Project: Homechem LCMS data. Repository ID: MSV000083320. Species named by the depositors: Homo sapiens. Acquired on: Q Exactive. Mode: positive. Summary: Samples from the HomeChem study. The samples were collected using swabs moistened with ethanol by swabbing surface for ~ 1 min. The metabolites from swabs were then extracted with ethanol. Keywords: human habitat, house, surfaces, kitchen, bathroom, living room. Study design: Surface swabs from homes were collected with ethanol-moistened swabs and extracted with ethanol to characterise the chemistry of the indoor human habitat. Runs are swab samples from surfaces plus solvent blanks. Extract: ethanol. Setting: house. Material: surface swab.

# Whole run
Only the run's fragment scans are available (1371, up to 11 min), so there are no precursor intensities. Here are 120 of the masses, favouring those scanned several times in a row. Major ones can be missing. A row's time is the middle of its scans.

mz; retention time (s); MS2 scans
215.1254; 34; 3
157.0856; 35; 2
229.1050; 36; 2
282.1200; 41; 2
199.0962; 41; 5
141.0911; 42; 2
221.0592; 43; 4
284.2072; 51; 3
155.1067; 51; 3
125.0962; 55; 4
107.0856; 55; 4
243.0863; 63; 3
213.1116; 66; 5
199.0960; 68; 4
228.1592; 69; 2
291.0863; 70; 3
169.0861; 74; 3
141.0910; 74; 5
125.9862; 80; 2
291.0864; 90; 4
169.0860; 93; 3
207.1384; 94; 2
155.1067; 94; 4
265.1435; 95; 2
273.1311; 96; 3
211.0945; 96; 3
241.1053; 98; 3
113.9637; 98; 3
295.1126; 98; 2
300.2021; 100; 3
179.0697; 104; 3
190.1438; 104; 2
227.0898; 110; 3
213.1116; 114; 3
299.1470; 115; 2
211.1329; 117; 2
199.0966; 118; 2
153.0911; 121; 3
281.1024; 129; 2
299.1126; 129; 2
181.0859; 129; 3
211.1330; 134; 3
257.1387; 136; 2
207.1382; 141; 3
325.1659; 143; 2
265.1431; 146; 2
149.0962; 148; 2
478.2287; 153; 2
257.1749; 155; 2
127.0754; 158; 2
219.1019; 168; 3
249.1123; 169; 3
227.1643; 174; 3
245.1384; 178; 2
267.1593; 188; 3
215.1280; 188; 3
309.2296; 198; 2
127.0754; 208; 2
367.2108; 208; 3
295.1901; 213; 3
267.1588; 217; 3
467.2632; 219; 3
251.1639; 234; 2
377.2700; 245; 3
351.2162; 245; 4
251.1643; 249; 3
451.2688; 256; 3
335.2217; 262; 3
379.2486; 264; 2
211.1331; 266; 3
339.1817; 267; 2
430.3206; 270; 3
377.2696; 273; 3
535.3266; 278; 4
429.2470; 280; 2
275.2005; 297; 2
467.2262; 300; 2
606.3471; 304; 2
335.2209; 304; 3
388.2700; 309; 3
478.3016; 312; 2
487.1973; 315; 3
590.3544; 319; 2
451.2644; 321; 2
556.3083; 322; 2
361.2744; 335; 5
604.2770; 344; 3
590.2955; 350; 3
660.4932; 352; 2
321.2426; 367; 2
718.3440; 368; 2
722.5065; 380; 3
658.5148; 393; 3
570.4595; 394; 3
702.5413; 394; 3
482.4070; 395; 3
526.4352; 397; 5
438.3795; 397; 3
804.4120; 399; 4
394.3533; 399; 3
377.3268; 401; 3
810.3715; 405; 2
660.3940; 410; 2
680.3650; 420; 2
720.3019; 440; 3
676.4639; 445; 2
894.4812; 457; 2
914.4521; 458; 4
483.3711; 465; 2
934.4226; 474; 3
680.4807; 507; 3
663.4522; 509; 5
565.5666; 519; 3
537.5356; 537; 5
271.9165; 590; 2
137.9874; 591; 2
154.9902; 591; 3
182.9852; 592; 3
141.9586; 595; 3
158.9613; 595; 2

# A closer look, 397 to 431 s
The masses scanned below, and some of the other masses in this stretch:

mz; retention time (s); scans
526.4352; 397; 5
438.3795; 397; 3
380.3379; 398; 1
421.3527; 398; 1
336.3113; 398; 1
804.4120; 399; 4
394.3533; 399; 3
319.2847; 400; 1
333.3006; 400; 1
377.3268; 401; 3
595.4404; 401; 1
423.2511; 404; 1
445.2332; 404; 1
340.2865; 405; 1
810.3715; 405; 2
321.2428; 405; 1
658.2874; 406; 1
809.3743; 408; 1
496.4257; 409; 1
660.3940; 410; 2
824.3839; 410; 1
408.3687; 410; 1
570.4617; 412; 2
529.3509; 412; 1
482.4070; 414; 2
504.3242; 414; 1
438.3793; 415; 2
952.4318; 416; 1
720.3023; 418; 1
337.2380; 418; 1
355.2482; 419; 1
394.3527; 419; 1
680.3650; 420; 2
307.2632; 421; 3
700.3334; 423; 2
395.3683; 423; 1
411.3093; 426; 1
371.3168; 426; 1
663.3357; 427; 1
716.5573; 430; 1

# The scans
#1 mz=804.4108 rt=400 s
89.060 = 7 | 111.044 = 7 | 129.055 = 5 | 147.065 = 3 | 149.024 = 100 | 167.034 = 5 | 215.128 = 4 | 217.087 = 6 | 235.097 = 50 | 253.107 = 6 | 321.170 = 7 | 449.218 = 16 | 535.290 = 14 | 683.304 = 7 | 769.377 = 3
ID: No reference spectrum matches. Formula: undetermined. Small ions: 129.055 C6H9O3+, 111.044 C6H7O2+, 89.060 C4H9O2+.

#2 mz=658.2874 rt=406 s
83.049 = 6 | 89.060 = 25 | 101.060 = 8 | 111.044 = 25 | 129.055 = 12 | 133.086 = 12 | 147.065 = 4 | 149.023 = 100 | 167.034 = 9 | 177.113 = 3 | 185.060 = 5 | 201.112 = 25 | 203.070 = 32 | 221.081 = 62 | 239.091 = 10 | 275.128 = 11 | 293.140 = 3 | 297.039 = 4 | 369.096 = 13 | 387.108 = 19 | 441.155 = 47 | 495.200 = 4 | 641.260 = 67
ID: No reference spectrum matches. Tentative formulas, best first: C34H44NO12+, score 0.47. Precursor loses NH3 to 641.260. Small ions: 133.086 C6H13O3+, 129.055 C6H9O3+, 111.044 C6H7O2+, 101.060 C5H9O2+, 89.060 C4H9O2+, 83.049 C5H7O+.

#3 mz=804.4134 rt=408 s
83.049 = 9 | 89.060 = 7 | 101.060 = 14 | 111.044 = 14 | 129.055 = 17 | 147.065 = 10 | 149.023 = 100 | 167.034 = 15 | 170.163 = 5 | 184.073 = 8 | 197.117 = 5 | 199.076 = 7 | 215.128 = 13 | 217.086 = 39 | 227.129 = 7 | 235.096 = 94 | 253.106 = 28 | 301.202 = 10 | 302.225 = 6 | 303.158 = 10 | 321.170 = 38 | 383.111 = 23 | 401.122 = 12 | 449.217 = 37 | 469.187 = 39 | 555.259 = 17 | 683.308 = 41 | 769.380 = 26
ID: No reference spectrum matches. Formula: undetermined. Small ions: 129.055 C6H9O3+, 101.060 C5H9O2+, 89.060 C4H9O2+, 83.049 C5H7O+.

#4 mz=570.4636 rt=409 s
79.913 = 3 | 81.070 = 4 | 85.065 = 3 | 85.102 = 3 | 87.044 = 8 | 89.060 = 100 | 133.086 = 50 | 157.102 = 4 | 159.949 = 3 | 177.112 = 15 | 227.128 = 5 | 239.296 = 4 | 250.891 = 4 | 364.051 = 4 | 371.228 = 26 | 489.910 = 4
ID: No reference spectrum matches. Formula: undetermined. Small ions: 133.086 C6H13O3+, 89.060 C4H9O2+, 87.044 C4H7O2+.

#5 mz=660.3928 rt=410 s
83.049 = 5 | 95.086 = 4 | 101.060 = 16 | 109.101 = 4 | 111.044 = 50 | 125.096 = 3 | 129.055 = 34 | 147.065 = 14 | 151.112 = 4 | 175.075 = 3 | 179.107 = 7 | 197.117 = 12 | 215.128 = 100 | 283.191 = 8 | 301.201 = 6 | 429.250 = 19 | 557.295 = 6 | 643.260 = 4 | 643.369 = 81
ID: Ion C33H58NO12+, likely [M+NH4]+ of C33H54O12; structure open.
Possible structures for C33H54O12 [M+NH4]+ (probability): CC1(C)COC(=O)CCCCC(=O)OCC(C)(C)COC(=O)CCCCC(=O)OCC(C)(C)COC(=O)CCCCC(=O)OC1, p=50% | O=C1CCCCC(=O)OCCCCCOC(=O)CCCCC(=O)OCCCCCOC(=O)CCCCC(=O)OCCCCCO1 (in silico), p=4% | none of these, p=46%
Annotated peaks: 83.049 C5H7O+ | 101.060 C5H9O2+ | 111.044 C6H7O2+ | 129.055 C6H9O3+ | 147.065 C6H11O4+ | 179.107 C11H15O2+ | 197.117 C11H17O3+ | 215.128 C11H19O4+ | 283.191 C16H27O4+ | 301.201 C16H29O5+ | 429.250 C22H37O8+ | 557.295 C28H45O11+ | 643.369 C33H55O12+

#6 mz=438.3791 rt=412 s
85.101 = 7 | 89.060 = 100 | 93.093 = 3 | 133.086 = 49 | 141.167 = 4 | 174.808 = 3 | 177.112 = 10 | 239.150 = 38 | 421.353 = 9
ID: Ion C23H52NO6+, likely [M+NH4]+ of C23H48O6; structure open.
Possible structures for C23H48O6 [M+NH4]+ (probability): 2-[2-[2-[2-(2-tridecoxyethoxy)ethoxy]ethoxy]ethoxy]ethanol, CCCCCCCCCCCCCOCCOCCOCCOCCOCCO, p=13% | CCCCCCCCCCCC(C)OCCOCCOCCOCCOCCO (in silico), p=8% | CCCCCCCC(CCCCC)OCCOCCOCCOCCOCCO, p=3% | none of these, p=76%
Annotated peaks: 85.101 C6H13+ | 239.150 C10H23O6+ | 421.353 C23H49O6+

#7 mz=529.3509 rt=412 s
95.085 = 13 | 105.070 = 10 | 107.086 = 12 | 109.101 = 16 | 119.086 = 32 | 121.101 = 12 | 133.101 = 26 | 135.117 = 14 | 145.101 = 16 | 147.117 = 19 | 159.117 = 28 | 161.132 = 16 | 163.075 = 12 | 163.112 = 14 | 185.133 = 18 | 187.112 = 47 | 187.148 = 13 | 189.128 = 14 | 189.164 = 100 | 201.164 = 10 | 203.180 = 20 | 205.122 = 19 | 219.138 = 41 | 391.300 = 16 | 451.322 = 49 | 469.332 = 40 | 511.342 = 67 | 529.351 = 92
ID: Ion formula probably C30H50NaO6+. A better scan would help confirm this.
Annotated peaks: 95.085 C7H11+ | 105.070 C8H9+ | 107.086 C8H11+ | 109.101 C8H13+ | 119.086 C9H11+ | 121.101 C9H13+ | 133.101 C10H13+ | 135.117 C10H15+ | 145.101 C11H13+ | 147.117 C11H15+ | 159.117 C12H15+ | 161.132 C12H17+ | 163.075 C10H11O2+ | 163.112 C11H15O+ | 185.133 C14H17+ | 187.112 C13H15O+ | 187.148 C14H19+ | 189.128 C13H17O+ | 189.164 C14H21+ | 201.164 C15H21+ | 203.180 C15H23+ | 205.122 C13H17O2+ | 219.138 C14H19O2+ | 391.300 C28H39O+ | 451.322 C30H43O3+ | 469.332 C30H45O4+ | 529.351 C30H50NaO6+ (precursor)

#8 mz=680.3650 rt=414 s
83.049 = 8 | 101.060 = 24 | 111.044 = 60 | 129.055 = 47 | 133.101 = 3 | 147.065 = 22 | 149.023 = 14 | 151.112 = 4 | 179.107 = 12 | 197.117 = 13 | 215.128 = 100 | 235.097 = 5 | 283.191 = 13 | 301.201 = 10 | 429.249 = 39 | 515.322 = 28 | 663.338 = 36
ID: Ion C35H54NO12+, likely [M+NH4]+ of C35H50O12; structure open.
Annotated peaks: 83.049 C5H7O+ | 101.060 C5H9O2+ | 111.044 C6H7O2+ | 129.055 C6H9O3+ | 147.065 C6H11O4+ | 149.023 C8H5O3+ | 179.107 C11H15O2+ | 197.117 C11H17O3+ | 215.128 C11H19O4+ | 235.097 C13H15O4+ | 283.191 C16H27O4+ | 301.201 C16H29O5+ | 429.249 C22H37O8+ | 515.322 C27H47O9+ | 663.338 C35H51O12+

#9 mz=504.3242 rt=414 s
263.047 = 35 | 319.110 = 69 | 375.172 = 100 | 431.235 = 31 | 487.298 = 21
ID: Tentatively CC(C)(C)c1cc2c(c(C(C)(C)C)c1)OP(=O)(O)Oc1c(cc(C(C)(C)C)cc1C(C)(C)C)C2 (C29H43O4P, [M+NH4]+).
Possible structures for C29H43O4P [M+NH4]+ (probability): CC(C)(C)c1cc2c(c(C(C)(C)C)c1)OP(=O)(O)Oc1c(cc(C(C)(C)C)cc1C(C)(C)C)C2, p=63% | none of these, p=37%
Annotated peaks: 263.047 C13H12O4P+ | 319.110 C17H20O4P+ | 375.172 C21H28O4P+ | 431.235 C25H36O4P+ | 487.298 C29H44O4P+

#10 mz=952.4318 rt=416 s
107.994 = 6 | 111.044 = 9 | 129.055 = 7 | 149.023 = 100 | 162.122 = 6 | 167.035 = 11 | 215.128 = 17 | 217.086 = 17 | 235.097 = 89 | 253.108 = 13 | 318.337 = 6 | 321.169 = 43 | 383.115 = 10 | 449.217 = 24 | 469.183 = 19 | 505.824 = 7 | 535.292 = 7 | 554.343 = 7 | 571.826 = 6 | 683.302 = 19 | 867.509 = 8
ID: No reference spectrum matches. Formula: undetermined. Small ions: 129.055 C6H9O3+, 111.044 C6H7O2+.

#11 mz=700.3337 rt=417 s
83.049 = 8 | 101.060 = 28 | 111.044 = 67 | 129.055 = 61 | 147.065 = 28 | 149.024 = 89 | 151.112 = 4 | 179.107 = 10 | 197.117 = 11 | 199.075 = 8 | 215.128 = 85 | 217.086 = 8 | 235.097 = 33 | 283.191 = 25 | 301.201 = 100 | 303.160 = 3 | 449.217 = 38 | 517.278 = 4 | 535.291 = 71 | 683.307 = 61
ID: Ion C37H50NO12+, likely [M+NH4]+ of C37H46O12; structure open.
Possible structures for C37H46O12 [M+NH4]+ (probability): CC1(C)COC(=O)CCCCC(=O)OCC(C)(C)COC(=O)c2ccccc2C(=O)OCC(C)(C)COC(=O)c2ccccc2C(=O)OC1 (in silico), p=16% | none of these, p=84%
Annotated peaks: 83.049 C5H7O+ | 101.060 C5H9O2+ | 111.044 C6H7O2+ | 129.055 C6H9O3+ | 147.065 C6H11O4+ | 149.024 C8H5O3+ | 179.107 C11H15O2+ | 197.117 C11H17O3+ | 199.075 C13H11O2+ | 215.128 C11H19O4+ | 217.086 C13H13O3+ | 235.097 C13H15O4+ | 283.191 C16H27O4+ | 301.201 C16H29O5+ | 449.217 C24H33O8+ | 517.278 C29H41O8+ | 535.291 C29H43O9+ | 683.307 C37H47O12+

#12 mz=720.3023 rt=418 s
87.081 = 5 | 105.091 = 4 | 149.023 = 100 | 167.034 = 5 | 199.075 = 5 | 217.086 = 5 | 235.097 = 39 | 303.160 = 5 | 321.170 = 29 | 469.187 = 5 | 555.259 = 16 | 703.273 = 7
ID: Ion formula probably C39H46NO12+.
Annotated peaks: 87.081 C5H11O+ | 105.091 C5H13O2+ | 149.023 C8H5O3+ | 167.034 C8H7O4+ | 199.075 C13H11O2+ | 217.086 C13H13O3+ | 235.097 C13H15O4+ | 303.160 C18H23O4+ | 321.170 C18H25O5+ | 469.187 C26H29O8+ | 555.259 C31H39O9+ | 703.273 C39H43O12+

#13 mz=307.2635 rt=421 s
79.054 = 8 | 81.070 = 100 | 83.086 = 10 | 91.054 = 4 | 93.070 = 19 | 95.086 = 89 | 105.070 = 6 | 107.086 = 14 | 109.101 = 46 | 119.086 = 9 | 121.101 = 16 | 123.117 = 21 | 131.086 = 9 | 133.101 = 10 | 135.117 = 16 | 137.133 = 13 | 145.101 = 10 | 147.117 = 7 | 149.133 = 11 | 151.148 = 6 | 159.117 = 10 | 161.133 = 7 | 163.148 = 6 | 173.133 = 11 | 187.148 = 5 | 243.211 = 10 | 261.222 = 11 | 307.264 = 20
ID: Ion C20H35O2+, likely [M+H]+ of C20H34O2; structure open.
Annotated peaks: 79.054 C6H7+ | 81.070 C6H9+ | 83.086 C6H11+ | 91.054 C7H7+ | 93.070 C7H9+ | 95.086 C7H11+ | 105.070 C8H9+ | 107.086 C8H11+ | 109.101 C8H13+ | 119.086 C9H11+ | 121.101 C9H13+ | 123.117 C9H15+ | 131.086 C10H11+ | 133.101 C10H13+ | 135.117 C10H15+ | 137.133 C10H17+ | 145.101 C11H13+ | 147.117 C11H15+ | 149.133 C11H17+ | 151.148 C11H19+ | 159.117 C12H15+ | 161.133 C12H17+ | 163.148 C12H19+ | 243.211 C18H27+ | 261.222 C18H29O+ | 307.264 C20H35O2+ (precursor)

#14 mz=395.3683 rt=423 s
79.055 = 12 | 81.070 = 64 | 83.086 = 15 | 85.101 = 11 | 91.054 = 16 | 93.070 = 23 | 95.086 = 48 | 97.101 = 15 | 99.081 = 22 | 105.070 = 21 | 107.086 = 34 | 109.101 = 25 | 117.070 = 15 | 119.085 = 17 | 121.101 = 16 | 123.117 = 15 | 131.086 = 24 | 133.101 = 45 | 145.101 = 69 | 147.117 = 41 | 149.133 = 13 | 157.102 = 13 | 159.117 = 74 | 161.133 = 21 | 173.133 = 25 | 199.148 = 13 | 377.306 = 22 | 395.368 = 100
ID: Ion C29H47+, likely [M+H-2H2O]+ of C29H50O2; structure open.
Annotated peaks: 79.055 C6H7+ | 81.070 C6H9+ | 83.086 C6H11+ | 85.101 C6H13+ | 91.054 C7H7+ | 93.070 C7H9+ | 95.086 C7H11+ | 97.101 C7H13+ | 105.070 C8H9+ | 107.086 C8H11+ | 109.101 C8H13+ | 117.070 C9H9+ | 119.085 C9H11+ | 121.101 C9H13+ | 123.117 C9H15+ | 131.086 C10H11+ | 133.101 C10H13+ | 145.101 C11H13+ | 147.117 C11H15+ | 149.133 C11H17+ | 157.102 C12H13+ | 159.117 C12H15+ | 161.133 C12H17+ | 173.133 C13H17+ | 199.148 C15H19+ | 395.368 C29H47+ (precursor)

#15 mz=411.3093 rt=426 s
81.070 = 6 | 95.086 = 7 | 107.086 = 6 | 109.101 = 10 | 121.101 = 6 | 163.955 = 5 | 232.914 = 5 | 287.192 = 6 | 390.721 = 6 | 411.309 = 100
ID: Ion formula probably C24H43O5+. A better scan would help confirm this.
Annotated peaks: 81.070 C6H9+ | 95.086 C7H11+ | 107.086 C8H11+ | 109.101 C8H13+ | 121.101 C9H13+ | 411.309 C24H43O5+ (precursor)

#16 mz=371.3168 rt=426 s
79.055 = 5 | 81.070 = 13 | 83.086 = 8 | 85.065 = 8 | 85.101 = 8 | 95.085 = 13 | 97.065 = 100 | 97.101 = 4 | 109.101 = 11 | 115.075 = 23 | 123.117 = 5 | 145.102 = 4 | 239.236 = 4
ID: Ion formula probably C22H43O4+. This ion alone may not settle the call.
Annotated peaks: 79.055 C6H7+ | 81.070 C6H9+ | 83.086 C6H11+ | 85.065 C5H9O+ | 85.101 C6H13+ | 95.085 C7H11+ | 97.065 C6H9O+ | 97.101 C7H13+ | 109.101 C8H13+ | 115.075 C6H11O2+ | 123.117 C9H15+

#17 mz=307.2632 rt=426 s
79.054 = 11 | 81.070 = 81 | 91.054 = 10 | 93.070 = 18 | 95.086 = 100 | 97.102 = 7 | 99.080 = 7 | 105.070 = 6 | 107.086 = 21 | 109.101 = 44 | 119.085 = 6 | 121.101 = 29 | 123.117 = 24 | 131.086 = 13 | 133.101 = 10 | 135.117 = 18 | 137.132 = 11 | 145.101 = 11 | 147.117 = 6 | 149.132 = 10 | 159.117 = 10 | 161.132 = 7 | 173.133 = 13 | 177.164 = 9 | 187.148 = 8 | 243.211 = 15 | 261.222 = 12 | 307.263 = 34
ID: Ion C20H35O2+, likely [M+H]+ of C20H34O2; structure open.
Annotated peaks: 79.054 C6H7+ | 81.070 C6H9+ | 91.054 C7H7+ | 93.070 C7H9+ | 95.086 C7H11+ | 97.102 C7H13+ | 99.080 C6H11O+ | 105.070 C8H9+ | 107.086 C8H11+ | 109.101 C8H13+ | 119.085 C9H11+ | 121.101 C9H13+ | 123.117 C9H15+ | 131.086 C10H11+ | 133.101 C10H13+ | 135.117 C10H15+ | 137.132 C10H17+ | 145.101 C11H13+ | 147.117 C11H15+ | 149.132 C11H17+ | 159.117 C12H15+ | 161.132 C12H17+ | 177.164 C13H21+ | 243.211 C18H27+ | 261.222 C18H29O+ | 307.263 C20H35O2+ (precursor)

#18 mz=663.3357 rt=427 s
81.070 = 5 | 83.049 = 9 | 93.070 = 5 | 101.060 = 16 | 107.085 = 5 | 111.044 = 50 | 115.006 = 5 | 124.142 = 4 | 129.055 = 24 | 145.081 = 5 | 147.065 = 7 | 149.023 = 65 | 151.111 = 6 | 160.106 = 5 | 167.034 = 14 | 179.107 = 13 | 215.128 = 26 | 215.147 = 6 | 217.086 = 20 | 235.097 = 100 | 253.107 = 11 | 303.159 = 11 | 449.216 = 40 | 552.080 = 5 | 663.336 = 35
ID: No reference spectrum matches. Tentative formulas, best first: C33H52NaO12+, score 0.27; C35H51O12+, score 0.12. Small ions: 129.055 C6H9O3+, 111.044 C6H7O2+, 107.085 C8H11+, 101.060 C5H9O2+, 93.070 C7H9+, 83.049 C5H7O+, 81.070 C6H9+.

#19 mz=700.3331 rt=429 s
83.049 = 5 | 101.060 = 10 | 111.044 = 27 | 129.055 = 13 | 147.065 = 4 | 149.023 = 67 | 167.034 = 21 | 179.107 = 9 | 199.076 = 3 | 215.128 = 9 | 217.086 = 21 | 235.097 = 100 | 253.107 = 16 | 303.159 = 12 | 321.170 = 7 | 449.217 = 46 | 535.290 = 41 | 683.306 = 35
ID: Ion formula probably C37H50NO12+. A better scan would help confirm this.
Possible structures for C37H46O12 [M+NH4]+ (probability): CC1(C)COC(=O)CCCCC(=O)OCC(C)(C)COC(=O)c2ccccc2C(=O)OCC(C)(C)COC(=O)c2ccccc2C(=O)OC1 (in silico), p=10% | none of these, p=90%
Annotated peaks: 83.049 C5H7O+ | 101.060 C5H9O2+ | 111.044 C6H7O2+ | 129.055 C6H9O3+ | 149.023 C8H5O3+ | 167.034 C8H7O4+ | 179.107 C11H15O2+ | 215.128 C11H19O4+ | 217.086 C13H13O3+ | 235.097 C13H15O4+ | 253.107 C13H17O5+ | 303.159 C18H23O4+ | 321.170 C18H25O5+ | 449.217 C24H33O8+ | 535.290 C29H43O9+ | 683.306 C37H47O12+

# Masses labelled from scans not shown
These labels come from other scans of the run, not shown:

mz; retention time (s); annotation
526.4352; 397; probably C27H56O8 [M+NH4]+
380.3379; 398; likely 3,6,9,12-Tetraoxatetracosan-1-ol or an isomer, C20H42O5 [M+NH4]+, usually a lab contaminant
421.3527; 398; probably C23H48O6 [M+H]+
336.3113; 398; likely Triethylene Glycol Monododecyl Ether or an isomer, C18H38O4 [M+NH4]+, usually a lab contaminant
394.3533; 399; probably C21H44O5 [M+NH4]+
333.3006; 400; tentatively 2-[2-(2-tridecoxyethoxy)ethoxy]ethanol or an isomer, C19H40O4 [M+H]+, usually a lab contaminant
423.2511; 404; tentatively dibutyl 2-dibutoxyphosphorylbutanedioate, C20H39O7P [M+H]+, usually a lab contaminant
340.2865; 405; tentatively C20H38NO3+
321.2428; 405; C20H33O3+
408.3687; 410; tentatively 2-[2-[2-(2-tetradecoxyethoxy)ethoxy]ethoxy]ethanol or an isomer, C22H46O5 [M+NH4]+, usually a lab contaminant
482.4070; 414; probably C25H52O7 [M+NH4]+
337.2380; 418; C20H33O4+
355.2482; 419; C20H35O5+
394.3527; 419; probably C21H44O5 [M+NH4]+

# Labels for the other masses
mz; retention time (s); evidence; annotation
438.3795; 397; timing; probably [M+NH4]+ of the molecule that gives 421.3527 (C23H48O6)
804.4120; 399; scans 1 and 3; unknown
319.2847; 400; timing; probably [M+H]+ of the molecule that gives 336.3113 (likely Triethylene Glycol Monododecyl Ether or an isomer), usually a lab contaminant
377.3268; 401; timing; probably [M+H]+ of the molecule that gives 394.3533 (C21H44O5)
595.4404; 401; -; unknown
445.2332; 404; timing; probably [M+Na]+ of the molecule that gives 423.2511 (tentatively dibutyl 2-dibutoxyphosphorylbutanedioate), usually a lab contaminant
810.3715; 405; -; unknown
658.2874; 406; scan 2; unknown
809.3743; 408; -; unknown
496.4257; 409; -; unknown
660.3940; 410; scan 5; probably C33H54O12 [M+NH4]+
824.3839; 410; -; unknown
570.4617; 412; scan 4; unknown
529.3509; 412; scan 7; tentatively C30H50NaO6+
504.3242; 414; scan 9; tentatively CC(C)(C)c1cc2c(c(C(C)(C)C)c1)OP(=O)(O)Oc1c(cc(C(C)(C)C)cc1C(C)(C)C)C2, C29H43O4P [M+NH4]+, usually a lab contaminant
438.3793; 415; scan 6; probably C23H48O6 [M+NH4]+
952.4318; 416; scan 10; unknown
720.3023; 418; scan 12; tentatively C39H46NO12+
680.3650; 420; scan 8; probably C35H50O12 [M+NH4]+
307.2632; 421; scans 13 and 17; probably C20H34O2 [M+H]+
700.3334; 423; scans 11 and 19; probably C37H46O12 [M+NH4]+
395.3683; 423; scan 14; probably C29H50O2 [M+H-2H2O]+
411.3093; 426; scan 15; tentatively C24H43O5+
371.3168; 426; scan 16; tentatively C22H43O4+
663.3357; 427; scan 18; unknown
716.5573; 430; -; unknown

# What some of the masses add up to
- At 398 s, 2 masses probably come from one molecule, C23H48O6: 421.3527 [M+H]+ and 438.3795 [M+NH4]+.
- At 398 s, 2 masses probably come from one molecule, likely Triethylene Glycol Monododecyl Ether or an isomer (C18H38O4), usually a lab contaminant: 336.3113 [M+NH4]+ and 319.2847 [M+H]+.
- At 399 s, 2 masses probably come from one molecule, C21H44O5: 394.3533 [M+NH4]+ and 377.3268 [M+H]+.
- At 404 s, 2 masses probably come from one molecule, tentatively dibutyl 2-dibutoxyphosphorylbutanedioate (C20H39O7P), usually a lab contaminant: 423.2511 [M+H]+ and 445.2332 [M+Na]+.